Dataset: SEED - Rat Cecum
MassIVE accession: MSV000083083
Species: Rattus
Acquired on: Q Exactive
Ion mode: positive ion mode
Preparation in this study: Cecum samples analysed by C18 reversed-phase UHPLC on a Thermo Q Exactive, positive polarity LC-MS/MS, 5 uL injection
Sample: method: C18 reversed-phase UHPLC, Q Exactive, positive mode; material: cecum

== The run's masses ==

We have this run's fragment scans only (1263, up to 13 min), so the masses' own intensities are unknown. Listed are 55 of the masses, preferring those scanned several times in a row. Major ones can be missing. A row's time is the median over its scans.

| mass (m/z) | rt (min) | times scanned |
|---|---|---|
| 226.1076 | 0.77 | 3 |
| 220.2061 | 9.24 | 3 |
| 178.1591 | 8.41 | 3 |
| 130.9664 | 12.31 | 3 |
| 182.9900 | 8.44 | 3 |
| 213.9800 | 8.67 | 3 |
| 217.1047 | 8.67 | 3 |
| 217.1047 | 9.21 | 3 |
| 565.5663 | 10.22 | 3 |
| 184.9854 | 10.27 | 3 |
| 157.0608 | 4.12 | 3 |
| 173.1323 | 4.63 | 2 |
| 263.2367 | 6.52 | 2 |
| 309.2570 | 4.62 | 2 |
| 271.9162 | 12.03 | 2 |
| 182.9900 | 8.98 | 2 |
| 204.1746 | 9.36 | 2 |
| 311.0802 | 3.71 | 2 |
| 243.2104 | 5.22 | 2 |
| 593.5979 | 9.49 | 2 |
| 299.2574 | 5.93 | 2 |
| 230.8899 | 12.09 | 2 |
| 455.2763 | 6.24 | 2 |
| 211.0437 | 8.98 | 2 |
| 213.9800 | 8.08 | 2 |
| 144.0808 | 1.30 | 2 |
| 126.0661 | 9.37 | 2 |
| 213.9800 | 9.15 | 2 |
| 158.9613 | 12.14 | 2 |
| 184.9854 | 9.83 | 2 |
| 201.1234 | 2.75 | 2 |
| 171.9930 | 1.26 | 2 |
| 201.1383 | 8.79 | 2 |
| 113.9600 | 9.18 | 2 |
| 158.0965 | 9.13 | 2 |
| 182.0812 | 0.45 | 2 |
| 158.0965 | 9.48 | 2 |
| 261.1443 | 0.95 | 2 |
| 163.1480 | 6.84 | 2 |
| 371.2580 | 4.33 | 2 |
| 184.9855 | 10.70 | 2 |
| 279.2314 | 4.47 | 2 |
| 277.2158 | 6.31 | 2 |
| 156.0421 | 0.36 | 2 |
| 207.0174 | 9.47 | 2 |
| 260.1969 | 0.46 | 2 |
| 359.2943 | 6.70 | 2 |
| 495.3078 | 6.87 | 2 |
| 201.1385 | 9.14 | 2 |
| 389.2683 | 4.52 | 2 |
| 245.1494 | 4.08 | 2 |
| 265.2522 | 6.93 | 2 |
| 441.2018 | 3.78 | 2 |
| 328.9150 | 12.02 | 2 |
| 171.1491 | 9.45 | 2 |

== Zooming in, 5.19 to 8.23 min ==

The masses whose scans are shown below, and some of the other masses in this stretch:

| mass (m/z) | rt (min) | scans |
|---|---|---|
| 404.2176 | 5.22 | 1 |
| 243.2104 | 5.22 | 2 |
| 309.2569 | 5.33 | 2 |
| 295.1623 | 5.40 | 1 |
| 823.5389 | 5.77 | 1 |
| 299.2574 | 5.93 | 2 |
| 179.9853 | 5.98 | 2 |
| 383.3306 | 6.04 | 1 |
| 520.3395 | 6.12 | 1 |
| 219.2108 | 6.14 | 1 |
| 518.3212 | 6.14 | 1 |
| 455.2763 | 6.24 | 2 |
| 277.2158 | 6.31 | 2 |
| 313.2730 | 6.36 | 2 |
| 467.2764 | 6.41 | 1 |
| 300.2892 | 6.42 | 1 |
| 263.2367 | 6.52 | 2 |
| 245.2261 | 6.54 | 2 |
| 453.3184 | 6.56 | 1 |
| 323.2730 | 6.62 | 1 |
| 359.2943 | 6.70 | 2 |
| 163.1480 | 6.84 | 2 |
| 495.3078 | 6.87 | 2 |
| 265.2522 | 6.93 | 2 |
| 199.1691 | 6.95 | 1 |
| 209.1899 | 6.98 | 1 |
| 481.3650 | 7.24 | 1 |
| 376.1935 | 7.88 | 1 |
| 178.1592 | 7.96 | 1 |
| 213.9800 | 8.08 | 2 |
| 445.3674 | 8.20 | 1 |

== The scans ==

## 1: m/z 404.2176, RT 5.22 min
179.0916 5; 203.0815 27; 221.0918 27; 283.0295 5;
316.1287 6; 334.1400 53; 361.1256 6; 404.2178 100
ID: Likely formula C21H29N3O5 ([M+H]+, ion C21H30N3O5+). Estimated probability 0.92.
Fragment ions:
m/z 404.2178 precursor
m/z 334.1400 C16H20N3O5+ loss of C5H10
m/z 316.1287 C16H18N3O4+ loss of C5H12O
m/z 221.0918 C11H13N2O3+ loss of C10H17NO2
m/z 203.0815 C11H11N2O2+
m/z 179.0916 C7H15O5+

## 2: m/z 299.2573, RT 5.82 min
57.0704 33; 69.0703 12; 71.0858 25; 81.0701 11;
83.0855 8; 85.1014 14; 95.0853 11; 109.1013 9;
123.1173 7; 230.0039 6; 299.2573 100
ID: Composition C18H35O3+; not identified further. Estimated probability 1.00. Class: Glycerolipids.
Fragment ions:
m/z 299.2573 precursor
m/z 123.1173 C9H15+ loss of C9H20O3
m/z 109.1013 C8H13+ loss of C10H22O3
m/z 95.0853 C7H11+
m/z 85.1014 C6H13+
m/z 83.0855 C6H11+
m/z 81.0701 C6H9+
m/z 71.0858 C5H11+
m/z 69.0703 C5H9+
m/z 57.0704 C4H9+

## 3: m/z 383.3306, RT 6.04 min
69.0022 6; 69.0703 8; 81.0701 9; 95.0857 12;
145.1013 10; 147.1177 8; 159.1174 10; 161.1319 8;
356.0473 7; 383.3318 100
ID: Composition C27H43O+; not identified further. Estimated probability 0.96.
Structure candidates, most likely first:
25-epoxycholesterol, CC(CCC1OC1(C)C)C1CCC2C3CC=C4CC(O)CCC4(C)C3CCC12C as [M+H-H2O]+: 0.12
CC(C)C(=O)CCC(C)C1CCC2C3=CC=C4CCCCC4(C)C3CCC21C as [M+H]+: 0.09
CC(C)=CCCC(C)C1CCC2C3=CCC4CC(O)C=CC4(C)C3CCC21C as [M+H]+: 0.08
CC(=CO)CCCC(C)C1CCC2C3=CC=C4CCCCC4(C)C3CCC21C as [M+H]+: 0.06
not listed: 0.65
Fragment ions:
m/z 383.3318 precursor
m/z 161.1319 C12H17+
m/z 159.1174 C12H15+
m/z 147.1177 C11H15+
m/z 145.1013 C11H13+
m/z 95.0857 C7H11+
m/z 81.0701 C6H9+
m/z 69.0703 C5H9+

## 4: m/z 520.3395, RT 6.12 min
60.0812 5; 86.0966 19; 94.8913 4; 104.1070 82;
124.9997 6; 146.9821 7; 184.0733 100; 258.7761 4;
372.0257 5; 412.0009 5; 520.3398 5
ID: Likely formula C26H50NO7P ([M+H]+, ion C26H51NO7P+). Estimated probability 0.95. Class: Glycerophospholipids.
Fragment ions:
m/z 520.3398 precursor
m/z 184.0733 C5H15NO4P+
m/z 124.9997 C2H6O4P+
m/z 104.1070 C5H14NO+
m/z 86.0966 C5H12N+
m/z 60.0812 C3H10N+

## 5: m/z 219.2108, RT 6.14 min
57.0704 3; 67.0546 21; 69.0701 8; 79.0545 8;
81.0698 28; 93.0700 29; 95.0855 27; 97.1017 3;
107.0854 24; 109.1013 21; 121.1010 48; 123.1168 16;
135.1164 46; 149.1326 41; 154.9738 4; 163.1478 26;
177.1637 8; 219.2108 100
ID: Composition C16H27+; not identified further. Estimated probability 1.00.
Fragment ions:
m/z 219.2108 precursor
m/z 177.1637 C13H21+ loss of C3H6
m/z 163.1478 C12H19+ loss of C4H8
m/z 149.1326 C11H17+ loss of C5H10
m/z 135.1164 C10H15+ loss of C6H12
m/z 123.1168 C9H15+ loss of C7H12
m/z 121.1010 C9H13+ loss of C7H14
m/z 109.1013 C8H13+ loss of C8H14
m/z 107.0854 C8H11+ loss of C8H16
m/z 97.1017 C7H13+ loss of C9H14
m/z 95.0855 C7H11+ loss of C9H16
m/z 93.0700 C7H9+ loss of C9H18
m/z 81.0698 C6H9+ loss of C10H18
m/z 79.0545 C6H7+ loss of C10H20
m/z 69.0701 C5H9+ loss of C11H18
m/z 67.0546 C5H7+ loss of C11H20
m/z 57.0704 C4H9+ loss of C12H18

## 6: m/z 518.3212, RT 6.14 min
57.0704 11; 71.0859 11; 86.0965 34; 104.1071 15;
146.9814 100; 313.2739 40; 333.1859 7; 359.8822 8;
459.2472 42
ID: Tentative: LPC 16:0 (C24H50NO7P, [M+Na]+). Compound class: lysophosphatidylcholine.
Fragment ions:
m/z 459.2472 C21H41NaO7P+ loss of C3H9N
m/z 313.2739 C19H37O3+
m/z 146.9814 C2H5NaO4P+
m/z 104.1071 C5H14NO+
m/z 86.0965 C5H12N+
m/z 71.0859 C5H11+
m/z 57.0704 C4H9+

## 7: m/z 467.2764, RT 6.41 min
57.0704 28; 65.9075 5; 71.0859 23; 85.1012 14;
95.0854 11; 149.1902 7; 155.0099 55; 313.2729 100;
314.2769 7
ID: Composition C22H44O8P+; not identified further. Estimated probability 0.92. Class: Glycerophospholipids.
Fragment ions:
m/z 313.2729 C19H37O3+ loss of C3H7O5P
m/z 155.0099 C3H8O5P+
m/z 95.0854 C7H11+
m/z 85.1012 C6H13+
m/z 71.0859 C5H11+
m/z 57.0704 C4H9+

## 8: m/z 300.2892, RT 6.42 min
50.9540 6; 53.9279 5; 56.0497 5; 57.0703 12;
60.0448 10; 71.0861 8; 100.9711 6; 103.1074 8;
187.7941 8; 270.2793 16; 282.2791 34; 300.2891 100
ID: Composition C18H38NO2+; not identified further. Estimated probability 1.00.
Structure candidates for C18H37NO2 [M+H]+, most likely first:
3-dehydro-sphinganine, CCCCCCCCCCCCCCCC(=O)C(N)CO: 0.12
Pachastrissamine, CCCCCCCCCCCCCCC1OCC(N)C1O: 0.06
not listed: 0.82
Fragment ions:
m/z 300.2891 precursor
m/z 282.2791 C18H36NO+ loss of H2O
m/z 270.2793 C17H36NO+ loss of CH2O
m/z 71.0861 C5H11+
m/z 60.0448 C2H6NO+
m/z 57.0703 C4H9+
m/z 56.0497 C3H6N+

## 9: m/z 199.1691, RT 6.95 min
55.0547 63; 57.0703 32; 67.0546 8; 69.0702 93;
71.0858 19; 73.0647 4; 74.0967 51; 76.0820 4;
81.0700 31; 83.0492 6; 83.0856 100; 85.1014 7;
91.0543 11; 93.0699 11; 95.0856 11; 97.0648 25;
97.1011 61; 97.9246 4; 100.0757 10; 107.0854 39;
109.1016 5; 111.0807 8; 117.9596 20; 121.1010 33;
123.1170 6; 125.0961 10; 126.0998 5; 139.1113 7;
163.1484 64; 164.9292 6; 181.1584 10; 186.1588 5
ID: Composition C12H23O2+; not identified further. Estimated probability 1.00.
Fragment ions:
m/z 181.1584 C12H21O+ loss of H2O
m/z 163.1484 C12H19+ loss of 2 H2O
m/z 139.1113 C9H15O+ loss of C3H8O
m/z 125.0961 C8H13O+ loss of C4H10O
m/z 123.1170 C9H15+ loss of C3H8O2
m/z 121.1010 C9H13+
m/z 111.0807 C7H11O+ loss of C5H12O
m/z 109.1016 C8H13+ loss of C4H10O2
m/z 107.0854 C8H11+
m/z 97.1011 C7H13+ loss of C5H10O2
m/z 97.0648 C6H9O+ loss of C6H14O
m/z 95.0856 C7H11+ loss of C5H12O2
m/z 93.0699 C7H9+
m/z 91.0543 C7H7+
m/z 85.1014 C6H13+ loss of C6H10O2
m/z 83.0856 C6H11+ loss of C6H12O2
m/z 83.0492 C5H7O+ loss of C7H16O
m/z 81.0700 C6H9+ loss of C6H14O2
m/z 73.0647 C4H9O+ loss of C8H14O
m/z 71.0858 C5H11+ loss of C7H12O2
m/z 69.0702 C5H9+ loss of C7H14O2
m/z 67.0546 C5H7+ loss of C7H16O2
m/z 57.0703 C4H9+ loss of C8H14O2
m/z 55.0547 C4H7+ loss of C8H16O2

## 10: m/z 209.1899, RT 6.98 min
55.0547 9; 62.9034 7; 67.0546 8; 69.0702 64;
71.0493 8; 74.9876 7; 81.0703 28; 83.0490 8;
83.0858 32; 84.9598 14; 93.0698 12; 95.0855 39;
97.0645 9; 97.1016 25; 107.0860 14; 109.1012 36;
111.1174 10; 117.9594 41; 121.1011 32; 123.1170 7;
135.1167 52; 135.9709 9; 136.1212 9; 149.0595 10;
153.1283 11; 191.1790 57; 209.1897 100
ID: Composition C14H25O+; not identified further. Estimated probability 1.00. Class: Fatty Acyls.
Fragment ions:
m/z 209.1897 precursor
m/z 191.1790 C14H23+ loss of H2O
m/z 153.1283 C10H17O+ loss of C4H8
m/z 135.1167 C10H15+ loss of C4H10O
m/z 123.1170 C9H15+ loss of C5H10O
m/z 121.1011 C9H13+ loss of C5H12O
m/z 111.1174 C8H15+ loss of C6H10O
m/z 109.1012 C8H13+ loss of C6H12O
m/z 107.0860 C8H11+ loss of C6H14O
m/z 97.1016 C7H13+ loss of C7H12O
m/z 97.0645 C6H9O+ loss of C8H16
m/z 95.0855 C7H11+ loss of C7H14O
m/z 93.0698 C7H9+ loss of C7H16O
m/z 83.0858 C6H11+ loss of C8H14O
m/z 83.0490 C5H7O+ loss of C9H18
m/z 81.0703 C6H9+ loss of C8H16O
m/z 71.0493 C4H7O+ loss of C10H18
m/z 69.0702 C5H9+ loss of C9H16O
m/z 67.0546 C5H7+ loss of C9H18O
m/z 55.0547 C4H7+ loss of C10H18O

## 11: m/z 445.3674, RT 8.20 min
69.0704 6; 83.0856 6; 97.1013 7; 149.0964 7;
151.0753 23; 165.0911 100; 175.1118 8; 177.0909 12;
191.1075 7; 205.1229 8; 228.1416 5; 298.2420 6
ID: Composition C29H49O3+; not identified further. Estimated probability 0.99. Class: Prenol lipids.
Fragment ions:
m/z 205.1229 C13H17O2+
m/z 191.1075 C12H15O2+
m/z 177.0909 C11H13O2+
m/z 175.1118 C12H15O+
m/z 165.0911 C10H13O2+
m/z 151.0753 C9H11O2+
m/z 149.0964 C10H13O+
m/z 97.1013 C7H13+
m/z 83.0856 C6H11+
m/z 69.0704 C5H9+

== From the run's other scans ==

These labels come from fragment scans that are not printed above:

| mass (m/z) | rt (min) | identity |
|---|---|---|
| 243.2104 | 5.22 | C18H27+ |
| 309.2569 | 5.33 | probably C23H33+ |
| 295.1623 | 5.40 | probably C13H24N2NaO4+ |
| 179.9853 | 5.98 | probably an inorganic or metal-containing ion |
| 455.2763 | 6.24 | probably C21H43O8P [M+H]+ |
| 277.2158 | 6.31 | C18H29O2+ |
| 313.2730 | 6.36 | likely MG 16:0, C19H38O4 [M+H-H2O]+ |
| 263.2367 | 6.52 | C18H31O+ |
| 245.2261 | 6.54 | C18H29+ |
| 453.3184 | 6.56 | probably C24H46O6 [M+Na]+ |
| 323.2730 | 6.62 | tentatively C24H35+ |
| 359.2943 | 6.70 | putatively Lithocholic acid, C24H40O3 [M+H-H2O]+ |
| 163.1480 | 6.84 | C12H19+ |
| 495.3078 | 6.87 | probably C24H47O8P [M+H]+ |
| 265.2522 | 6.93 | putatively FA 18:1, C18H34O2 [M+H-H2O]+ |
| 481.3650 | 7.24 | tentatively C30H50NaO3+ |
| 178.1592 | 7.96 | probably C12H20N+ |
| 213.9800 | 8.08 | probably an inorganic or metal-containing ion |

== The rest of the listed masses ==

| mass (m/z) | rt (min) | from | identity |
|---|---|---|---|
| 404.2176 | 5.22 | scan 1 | probably C21H29N3O5 [M+H]+ |
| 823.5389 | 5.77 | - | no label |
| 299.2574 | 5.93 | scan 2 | C18H35O3+ |
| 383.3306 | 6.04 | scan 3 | C27H43O+ |
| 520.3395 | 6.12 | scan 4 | probably C26H50NO7P [M+H]+ |
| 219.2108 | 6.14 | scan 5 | C16H27+ |
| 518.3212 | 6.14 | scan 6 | tentatively LPC 16:0 or an isomer, C24H50NO7P [M+Na]+ |
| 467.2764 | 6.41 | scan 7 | C22H44O8P+ |
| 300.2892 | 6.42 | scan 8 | C18H38NO2+ |
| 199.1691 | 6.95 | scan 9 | C12H23O2+ |
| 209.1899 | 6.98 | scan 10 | C14H25O+ |
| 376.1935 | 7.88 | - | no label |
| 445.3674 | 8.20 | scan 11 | C29H49O3+ |